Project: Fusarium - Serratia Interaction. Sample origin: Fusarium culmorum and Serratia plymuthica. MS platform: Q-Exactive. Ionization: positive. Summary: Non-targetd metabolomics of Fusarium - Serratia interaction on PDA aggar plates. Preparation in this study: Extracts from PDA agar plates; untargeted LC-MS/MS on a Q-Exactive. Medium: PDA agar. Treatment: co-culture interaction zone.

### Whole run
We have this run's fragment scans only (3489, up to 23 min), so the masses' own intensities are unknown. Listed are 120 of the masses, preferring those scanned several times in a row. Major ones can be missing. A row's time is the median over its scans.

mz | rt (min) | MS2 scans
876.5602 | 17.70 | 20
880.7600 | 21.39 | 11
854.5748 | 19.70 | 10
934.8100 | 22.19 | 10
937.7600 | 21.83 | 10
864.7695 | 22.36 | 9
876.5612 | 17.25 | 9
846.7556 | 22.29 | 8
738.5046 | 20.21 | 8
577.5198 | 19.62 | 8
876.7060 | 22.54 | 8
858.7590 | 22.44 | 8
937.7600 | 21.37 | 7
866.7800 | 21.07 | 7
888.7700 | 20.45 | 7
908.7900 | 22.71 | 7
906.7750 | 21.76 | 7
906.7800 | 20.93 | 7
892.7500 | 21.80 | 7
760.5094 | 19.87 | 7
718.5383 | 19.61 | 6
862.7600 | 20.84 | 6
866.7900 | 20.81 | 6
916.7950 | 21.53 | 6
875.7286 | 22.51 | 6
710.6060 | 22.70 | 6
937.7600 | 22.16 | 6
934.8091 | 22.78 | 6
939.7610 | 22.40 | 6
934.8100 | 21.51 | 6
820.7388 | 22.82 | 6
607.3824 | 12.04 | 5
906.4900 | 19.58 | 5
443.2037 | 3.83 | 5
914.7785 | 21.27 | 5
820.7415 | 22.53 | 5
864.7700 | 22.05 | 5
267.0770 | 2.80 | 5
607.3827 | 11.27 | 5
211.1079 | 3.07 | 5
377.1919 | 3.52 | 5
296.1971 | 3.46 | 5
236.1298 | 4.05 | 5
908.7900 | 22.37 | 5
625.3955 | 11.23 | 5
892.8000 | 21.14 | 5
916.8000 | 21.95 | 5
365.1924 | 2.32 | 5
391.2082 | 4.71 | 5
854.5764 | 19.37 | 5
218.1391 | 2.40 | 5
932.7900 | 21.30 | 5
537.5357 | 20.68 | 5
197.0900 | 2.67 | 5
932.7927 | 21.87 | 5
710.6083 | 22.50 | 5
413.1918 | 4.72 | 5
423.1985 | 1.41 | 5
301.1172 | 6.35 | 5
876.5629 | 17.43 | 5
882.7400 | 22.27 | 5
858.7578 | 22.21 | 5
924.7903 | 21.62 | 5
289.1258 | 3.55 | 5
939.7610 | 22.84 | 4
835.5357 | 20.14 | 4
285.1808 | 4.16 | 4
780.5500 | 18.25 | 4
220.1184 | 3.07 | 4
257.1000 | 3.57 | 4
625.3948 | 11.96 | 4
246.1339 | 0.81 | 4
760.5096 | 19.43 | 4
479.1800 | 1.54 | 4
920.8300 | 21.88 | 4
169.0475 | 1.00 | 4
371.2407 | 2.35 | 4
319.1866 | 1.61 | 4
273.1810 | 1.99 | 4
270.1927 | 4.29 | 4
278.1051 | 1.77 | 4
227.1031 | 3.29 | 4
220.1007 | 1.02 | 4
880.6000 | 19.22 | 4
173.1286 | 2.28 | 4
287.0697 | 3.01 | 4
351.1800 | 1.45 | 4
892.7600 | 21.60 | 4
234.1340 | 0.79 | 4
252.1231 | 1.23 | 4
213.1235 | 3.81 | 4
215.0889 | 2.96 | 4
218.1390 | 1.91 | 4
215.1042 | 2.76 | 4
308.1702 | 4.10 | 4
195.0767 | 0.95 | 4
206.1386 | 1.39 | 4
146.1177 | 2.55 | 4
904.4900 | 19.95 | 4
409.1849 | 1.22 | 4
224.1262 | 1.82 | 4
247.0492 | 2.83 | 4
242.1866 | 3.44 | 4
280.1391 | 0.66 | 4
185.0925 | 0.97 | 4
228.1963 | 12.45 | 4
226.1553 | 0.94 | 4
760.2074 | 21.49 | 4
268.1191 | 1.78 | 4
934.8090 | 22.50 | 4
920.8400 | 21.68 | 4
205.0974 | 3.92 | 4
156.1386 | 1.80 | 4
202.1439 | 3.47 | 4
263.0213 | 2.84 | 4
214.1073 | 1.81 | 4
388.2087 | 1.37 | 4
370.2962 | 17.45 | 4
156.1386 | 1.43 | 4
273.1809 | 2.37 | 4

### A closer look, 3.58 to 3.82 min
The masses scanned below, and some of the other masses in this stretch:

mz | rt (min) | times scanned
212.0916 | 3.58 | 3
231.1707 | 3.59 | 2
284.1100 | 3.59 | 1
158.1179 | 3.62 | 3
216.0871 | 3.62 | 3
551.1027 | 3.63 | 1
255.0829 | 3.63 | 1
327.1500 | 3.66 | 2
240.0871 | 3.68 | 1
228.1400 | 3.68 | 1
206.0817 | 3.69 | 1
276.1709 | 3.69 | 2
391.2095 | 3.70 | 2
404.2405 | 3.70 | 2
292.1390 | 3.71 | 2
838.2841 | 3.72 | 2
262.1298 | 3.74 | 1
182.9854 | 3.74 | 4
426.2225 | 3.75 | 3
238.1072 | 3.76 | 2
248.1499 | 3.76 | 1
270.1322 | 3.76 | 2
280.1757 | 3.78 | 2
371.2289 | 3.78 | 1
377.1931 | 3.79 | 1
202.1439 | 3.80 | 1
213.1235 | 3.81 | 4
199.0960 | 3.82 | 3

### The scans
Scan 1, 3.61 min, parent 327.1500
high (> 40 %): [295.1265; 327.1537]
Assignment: Candidate ion formulas, none certain: C19H20FN2O2+, score 0.36.

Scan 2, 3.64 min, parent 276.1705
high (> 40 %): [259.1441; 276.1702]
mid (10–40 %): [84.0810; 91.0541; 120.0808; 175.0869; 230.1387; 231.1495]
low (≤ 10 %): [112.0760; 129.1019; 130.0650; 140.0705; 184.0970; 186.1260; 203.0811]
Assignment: The ion is C15H22N3O2+. Likely class: Carboxylic acids and derivatives.
Ranked candidates for C15H21N3O2 [M+H]+:
- 3-(4-aminobutyl)-6-benzylpiperazine-2,5-dione, NCCCCC1NC(=O)C(Cc2ccccc2)NC1=O, p=0.41
- not listed, p=0.59
Peaks:
- 84.0810 C5H10N+ (loss of C10H12N2O2)
- 91.0541 C7H7+ (loss of C8H15N3O2)
- 112.0760 C6H10NO+ (loss of C9H12N2O)
- 120.0808 C8H10N+ (loss of C7H12N2O2)
- 129.1019 C6H13N2O+ (loss of C9H9NO)
- 175.0869 C10H11N2O+ (loss of C5H11NO)
- 203.0811 C11H11N2O2+ (loss of C4H11N)
- 231.1495 C14H19N2O+ (loss of CH3NO)
- 259.1441 C15H19N2O2+ (loss of NH3)
- 276.1702 C15H22N3O2+ (precursor)

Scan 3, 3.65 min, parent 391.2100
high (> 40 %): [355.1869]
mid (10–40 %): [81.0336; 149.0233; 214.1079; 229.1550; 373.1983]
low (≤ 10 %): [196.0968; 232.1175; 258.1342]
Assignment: Likely formula C17H30N2O8 ([M+H]+, ion C17H31N2O8+). Likely class: Carboxylic acids and derivatives.
Ranked candidates for C17H30N2O8 [M+H]+:
- CC(C)CC(NC(=O)C1CCCN1CC(=O)C(O)C(O)C(O)CO)C(=O)O (in silico), p=0.11
- CCC(C)C(NC(=O)C1CCCN1CC(=O)C(O)C(O)C(O)CO)C(=O)O (in silico), p=0.03
- not listed, p=0.86
Peaks:
- 81.0336 C5H5O+
- 149.0233 C8H5O3+
- 196.0968 C10H14NO3+ (loss of C7H17NO5)
- 214.1079 C10H16NO4+ (loss of C7H15NO4)
- 229.1550 C11H21N2O3+ (loss of C6H10O5)
- 355.1869 C17H27N2O6+ (loss of 2 H2O)
- 373.1983 C17H29N2O7+ (loss of H2O)

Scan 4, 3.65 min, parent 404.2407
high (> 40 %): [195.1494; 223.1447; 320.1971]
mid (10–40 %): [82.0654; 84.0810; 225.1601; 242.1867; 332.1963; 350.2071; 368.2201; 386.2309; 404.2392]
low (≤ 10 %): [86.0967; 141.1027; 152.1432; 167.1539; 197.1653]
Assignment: Likely formula C18H33N3O7 ([M+H]+, ion C18H34N3O7+). Likely class: Carboxylic acids and derivatives.
Peaks:
- 82.0654 C5H8N+
- 84.0810 C5H10N+
- 86.0967 C5H12N+
- 141.1027 C7H13N2O+
- 195.1494 C11H19N2O+
- 197.1653 C11H21N2O+
- 223.1447 C12H19N2O2+ (loss of C6H15NO5)
- 225.1601 C12H21N2O2+ (loss of C6H13NO5)
- 242.1867 C12H24N3O2+ (loss of C6H10O5)
- 320.1971 C17H26N3O3+
- 332.1963 C18H26N3O3+
- 350.2071 C18H28N3O4+ (loss of 3 H2O)
- 368.2201 C18H30N3O5+ (loss of 2 H2O)
- 386.2309 C18H32N3O6+ (loss of H2O)
- 404.2392 C18H34N3O7+ (precursor)

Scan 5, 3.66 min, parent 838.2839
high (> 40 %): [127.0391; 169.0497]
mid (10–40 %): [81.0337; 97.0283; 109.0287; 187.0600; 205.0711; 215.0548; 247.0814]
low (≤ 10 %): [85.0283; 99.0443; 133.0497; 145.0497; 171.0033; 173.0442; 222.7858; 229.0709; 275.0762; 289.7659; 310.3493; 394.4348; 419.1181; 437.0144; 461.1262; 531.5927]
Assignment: Tentative composition C31H52NO25+.
Peaks:
- 81.0337 C5H5O+
- 85.0283 C4H5O2+
- 97.0283 C5H5O2+
- 99.0443 C5H7O2+
- 109.0287 C6H5O2+
- 127.0391 C6H7O3+
- 133.0497 C5H9O4+
- 145.0497 C6H9O4+
- 169.0497 C8H9O4+
- 173.0442 C7H9O5+
- 187.0600 C8H11O5+
- 205.0711 C8H13O6+
- 215.0548 C9H11O6+
- 229.0709 C10H13O6+
- 247.0814 C10H15O7+
- 275.0762 C11H15O8+
- 419.1181 C17H23O12+
- 461.1262 C19H25O13+

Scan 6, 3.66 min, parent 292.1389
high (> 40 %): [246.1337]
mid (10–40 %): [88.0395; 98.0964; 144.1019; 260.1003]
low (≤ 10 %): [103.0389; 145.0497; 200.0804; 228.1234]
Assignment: Likely formula C12H21NO7 ([M+H]+, ion C12H22NO7+). Likely class: Carboxylic acids and derivatives.
Peaks:
- 88.0395 C3H6NO2+
- 98.0964 C6H12N+ (loss of C6H10O7)
- 144.1019 C7H14NO2+ (loss of C5H8O5)
- 246.1337 C11H20NO5+ (loss of CH2O2)

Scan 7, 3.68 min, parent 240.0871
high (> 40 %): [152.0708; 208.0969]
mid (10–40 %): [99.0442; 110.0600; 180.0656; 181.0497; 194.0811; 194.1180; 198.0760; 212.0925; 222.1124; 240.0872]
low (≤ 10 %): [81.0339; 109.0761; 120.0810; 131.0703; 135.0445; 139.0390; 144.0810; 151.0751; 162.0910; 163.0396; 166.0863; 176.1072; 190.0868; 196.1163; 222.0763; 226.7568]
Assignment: Likely CC(=O)NC(Cc1ccc(O)c(O)c1)C(=O)O or a close isomer (C11H13NO5, [M+H]+). Likely class: Carboxylic acids and derivatives.
Ranked candidates for C11H13NO5 [M+H]+:
- CC(=O)NC(Cc1ccc(O)c(O)c1)C(=O)O, p=0.45
- not listed, p=0.55
Peaks:
- 99.0442 C5H7O2+ (loss of C6H7NO3)
- 110.0600 C6H8NO+ (loss of C5H6O4)
- 131.0703 C6H11O3+ (loss of C5H3NO2)
- 135.0445 C8H7O2+ (loss of C3H7NO3)
- 139.0390 C7H7O3+ (loss of C4H7NO2)
- 152.0708 C8H10NO2+ (loss of C3H4O3)
- 162.0910 C10H12NO+ (loss of CH2O4)
- 163.0396 C9H7O3+ (loss of C2H7NO2)
- 166.0863 C9H12NO2+ (loss of C2H2O3)
- 180.0656 C9H10NO3+ (loss of C2H4O2)
- 181.0497 C9H9O4+ (loss of C2H5NO)
- 194.0811 C10H12NO3+ (loss of CH2O2)
- 198.0760 C9H12NO4+ (loss of C2H2O)
- 212.0925 C10H14NO4+ (loss of CO)
- 222.0763 C11H12NO4+ (loss of H2O)
- 240.0872 C11H14NO5+ (precursor)

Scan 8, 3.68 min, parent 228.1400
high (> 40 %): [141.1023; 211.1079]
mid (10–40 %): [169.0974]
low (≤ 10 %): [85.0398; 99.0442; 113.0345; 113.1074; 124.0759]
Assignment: No confident match or formula.

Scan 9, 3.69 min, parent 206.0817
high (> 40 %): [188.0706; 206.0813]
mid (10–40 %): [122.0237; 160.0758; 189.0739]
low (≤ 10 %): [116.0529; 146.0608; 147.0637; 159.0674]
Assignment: Likely formula C11H11NO3 ([M+H]+, ion C11H12NO3+).
Ranked candidates for C11H11NO3 [M+H]+:
- C#CCCC(=O)Nc1c(O)cccc1O (in silico), p=0.14
- 3-[(4-hydroxyanilino)methylidene]oxolan-2-one, O=C1OCCC1=CNc1ccc(O)cc1, p=0.05
- not listed, p=0.81
Peaks:
- 122.0237 C6H4NO2+ (loss of C5H8O)
- 160.0758 C10H10NO+ (loss of CH2O2)
- 188.0706 C11H10NO2+ (loss of H2O)
- 206.0813 C11H12NO3+ (precursor)

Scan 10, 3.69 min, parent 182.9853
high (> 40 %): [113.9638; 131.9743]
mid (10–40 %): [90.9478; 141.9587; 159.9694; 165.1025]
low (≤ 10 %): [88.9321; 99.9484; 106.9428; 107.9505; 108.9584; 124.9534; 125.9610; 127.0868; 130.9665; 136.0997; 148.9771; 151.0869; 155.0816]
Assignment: Reads as iron adduct ion (FeC5H7N2O2+).

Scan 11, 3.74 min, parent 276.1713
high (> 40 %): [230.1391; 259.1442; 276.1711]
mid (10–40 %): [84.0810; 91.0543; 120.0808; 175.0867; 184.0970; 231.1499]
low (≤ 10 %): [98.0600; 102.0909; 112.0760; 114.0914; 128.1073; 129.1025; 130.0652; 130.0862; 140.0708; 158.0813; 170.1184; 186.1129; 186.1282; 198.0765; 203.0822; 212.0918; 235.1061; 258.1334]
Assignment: The ion is C15H22N3O2+. Likely class: Carboxylic acids and derivatives.
Ranked candidates for C15H21N3O2 [M+H]+:
- 3-(4-aminobutyl)-6-benzylpiperazine-2,5-dione, NCCCCC1NC(=O)C(Cc2ccccc2)NC1=O, p=0.41
- not listed, p=0.59
Peaks:
- 84.0810 C5H10N+ (loss of C10H12N2O2)
- 91.0543 C7H7+ (loss of C8H15N3O2)
- 112.0760 C6H10NO+ (loss of C9H12N2O)
- 120.0808 C8H10N+ (loss of C7H12N2O2)
- 129.1025 C6H13N2O+ (loss of C9H9NO)
- 130.0652 C9H8N+ (loss of C6H14N2O2)
- 170.1184 C9H16NO2+ (loss of C6H6N2)
- 175.0867 C10H11N2O+ (loss of C5H11NO)
- 203.0822 C11H11N2O2+ (loss of C4H11N)
- 231.1499 C14H19N2O+ (loss of CH3NO)
- 259.1442 C15H19N2O2+ (loss of NH3)
- 276.1711 C15H22N3O2+ (precursor)

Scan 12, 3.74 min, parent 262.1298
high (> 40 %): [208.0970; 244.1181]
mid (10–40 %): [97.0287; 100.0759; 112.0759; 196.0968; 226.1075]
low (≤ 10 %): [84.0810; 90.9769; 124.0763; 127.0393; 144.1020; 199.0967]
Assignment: Likely formula C11H19NO6 ([M+H]+, ion C11H20NO6+). Likely class: Organooxygen compounds.
Ranked candidates for C11H19NO6 [M+H]+:
- O=C1CCCCN1CC1(O)OC(CO)C(O)C1O (in silico), p=0.12
- CC1CCC(=O)N1CC1(O)OCC(O)C(O)C1O, p=0.07
- O=C1CCCCN1CC1(O)OCC(O)C(O)C1O (in silico), p=0.05
- O=C1CCCCN1C1OC(CO)C(O)C(O)C1O, p=0.05
- not listed, p=0.71
Peaks:
- 84.0810 C5H10N+ (loss of C6H10O6)
- 97.0287 C5H5O2+ (loss of C6H15NO4)
- 100.0759 C5H10NO+ (loss of C6H10O5)
- 112.0759 C6H10NO+ (loss of C5H10O5)
- 196.0968 C10H14NO3+
- 199.0967 C10H15O4+ (loss of CH5NO2)
- 208.0970 C11H14NO3+ (loss of 3 H2O)
- 226.1075 C11H16NO4+ (loss of 2 H2O)
- 244.1181 C11H18NO5+ (loss of H2O)

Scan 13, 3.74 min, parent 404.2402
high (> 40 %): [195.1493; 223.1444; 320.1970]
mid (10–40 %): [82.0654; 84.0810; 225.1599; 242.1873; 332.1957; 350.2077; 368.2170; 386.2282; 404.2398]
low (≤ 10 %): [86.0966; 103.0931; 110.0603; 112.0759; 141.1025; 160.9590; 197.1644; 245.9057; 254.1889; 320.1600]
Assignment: Likely formula C18H33N3O7 ([M+H]+, ion C18H34N3O7+). Likely class: Carboxylic acids and derivatives.
Peaks:
- 82.0654 C5H8N+
- 84.0810 C5H10N+
- 86.0966 C5H12N+
- 141.1025 C7H13N2O+
- 195.1493 C11H19N2O+
- 197.1644 C11H21N2O+
- 223.1444 C12H19N2O2+ (loss of C6H15NO5)
- 225.1599 C12H21N2O2+ (loss of C6H13NO5)
- 242.1873 C12H24N3O2+ (loss of C6H10O5)
- 320.1600 C16H22N3O4+
- 320.1970 C17H26N3O3+
- 332.1957 C18H26N3O3+
- 350.2077 C18H28N3O4+ (loss of 3 H2O)
- 368.2170 C18H30N3O5+ (loss of 2 H2O)
- 386.2282 C18H32N3O6+ (loss of H2O)
- 404.2398 C18H34N3O7+ (precursor)

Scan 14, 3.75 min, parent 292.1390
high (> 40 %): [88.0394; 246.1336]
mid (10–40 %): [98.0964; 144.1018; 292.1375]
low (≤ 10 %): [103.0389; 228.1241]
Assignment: Likely formula C12H21NO7 ([M+H]+, ion C12H22NO7+). Likely class: Carboxylic acids and derivatives.
Peaks:
- 88.0394 C3H6NO2+
- 98.0964 C6H12N+ (loss of C6H10O7)
- 144.1018 C7H14NO2+ (loss of C5H8O5)
- 228.1241 C11H18NO4+ (loss of CH2O2 + H2O)
- 246.1336 C11H20NO5+ (loss of CH2O2)
- 292.1375 C12H22NO7+ (precursor)

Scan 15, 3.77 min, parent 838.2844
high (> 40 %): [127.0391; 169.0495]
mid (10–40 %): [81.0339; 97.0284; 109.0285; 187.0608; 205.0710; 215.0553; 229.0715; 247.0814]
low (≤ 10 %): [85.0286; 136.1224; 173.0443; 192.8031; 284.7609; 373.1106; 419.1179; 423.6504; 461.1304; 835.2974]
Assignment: Tentative composition C31H52NO25+.
Peaks:
- 81.0339 C5H5O+
- 85.0286 C4H5O2+
- 97.0284 C5H5O2+
- 109.0285 C6H5O2+
- 127.0391 C6H7O3+
- 169.0495 C8H9O4+
- 173.0443 C7H9O5+
- 187.0608 C8H11O5+
- 205.0710 C8H13O6+
- 215.0553 C9H11O6+
- 229.0715 C10H13O6+
- 247.0814 C10H15O7+
- 419.1179 C17H23O12+
- 461.1304 C19H25O13+

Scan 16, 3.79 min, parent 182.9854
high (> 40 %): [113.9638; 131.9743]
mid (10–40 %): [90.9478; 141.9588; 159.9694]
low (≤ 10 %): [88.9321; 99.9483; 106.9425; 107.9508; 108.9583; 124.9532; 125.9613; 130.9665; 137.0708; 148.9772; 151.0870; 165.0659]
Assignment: Reads as iron adduct ion (FeC5H7N2O2+).

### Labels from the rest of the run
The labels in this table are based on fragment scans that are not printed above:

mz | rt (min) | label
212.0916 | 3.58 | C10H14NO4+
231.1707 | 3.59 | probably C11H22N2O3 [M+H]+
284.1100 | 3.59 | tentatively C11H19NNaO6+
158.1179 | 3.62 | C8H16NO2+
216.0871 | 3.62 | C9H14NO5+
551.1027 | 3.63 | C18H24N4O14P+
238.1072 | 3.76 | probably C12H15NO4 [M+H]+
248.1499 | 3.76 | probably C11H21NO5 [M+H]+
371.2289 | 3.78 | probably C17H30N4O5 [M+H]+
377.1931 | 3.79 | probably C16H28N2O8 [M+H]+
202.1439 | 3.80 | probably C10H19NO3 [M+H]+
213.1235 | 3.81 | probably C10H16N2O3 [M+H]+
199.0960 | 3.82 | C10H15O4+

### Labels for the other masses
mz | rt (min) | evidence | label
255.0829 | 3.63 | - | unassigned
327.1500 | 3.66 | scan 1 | unassigned
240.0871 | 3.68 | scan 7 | likely CC(=O)NC(Cc1ccc(O)c(O)c1)C(=O)O or an isomer, C11H13NO5 [M+H]+
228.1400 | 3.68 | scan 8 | unassigned
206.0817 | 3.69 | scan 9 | probably C11H11NO3 [M+H]+
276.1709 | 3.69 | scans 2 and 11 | C15H22N3O2+
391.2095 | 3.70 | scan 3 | probably C17H30N2O8 [M+H]+
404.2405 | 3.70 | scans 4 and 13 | probably C18H33N3O7 [M+H]+
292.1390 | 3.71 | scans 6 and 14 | probably C12H21NO7 [M+H]+
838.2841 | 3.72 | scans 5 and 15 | tentatively C31H52NO25+
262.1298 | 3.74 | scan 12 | probably C11H19NO6 [M+H]+
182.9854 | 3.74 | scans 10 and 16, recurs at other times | probably an iron adduct ion (perhaps background, or a peak's tail)
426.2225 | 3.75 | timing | probably [M+Na]+ of the molecule that gives 404.2405 (C18H33N3O7)
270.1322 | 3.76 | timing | probably [M+Na]+ of the molecule that gives 248.1499 (C11H21NO5)
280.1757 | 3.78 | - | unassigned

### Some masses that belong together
- At 3.70 min, 2 masses probably come from one molecule, C18H33N3O7: 404.2405 [M+H]+ and 426.2225 [M+Na]+.
- At 3.76 min, 2 masses probably come from one molecule, C11H21NO5: 248.1499 [M+H]+ and 270.1322 [M+Na]+.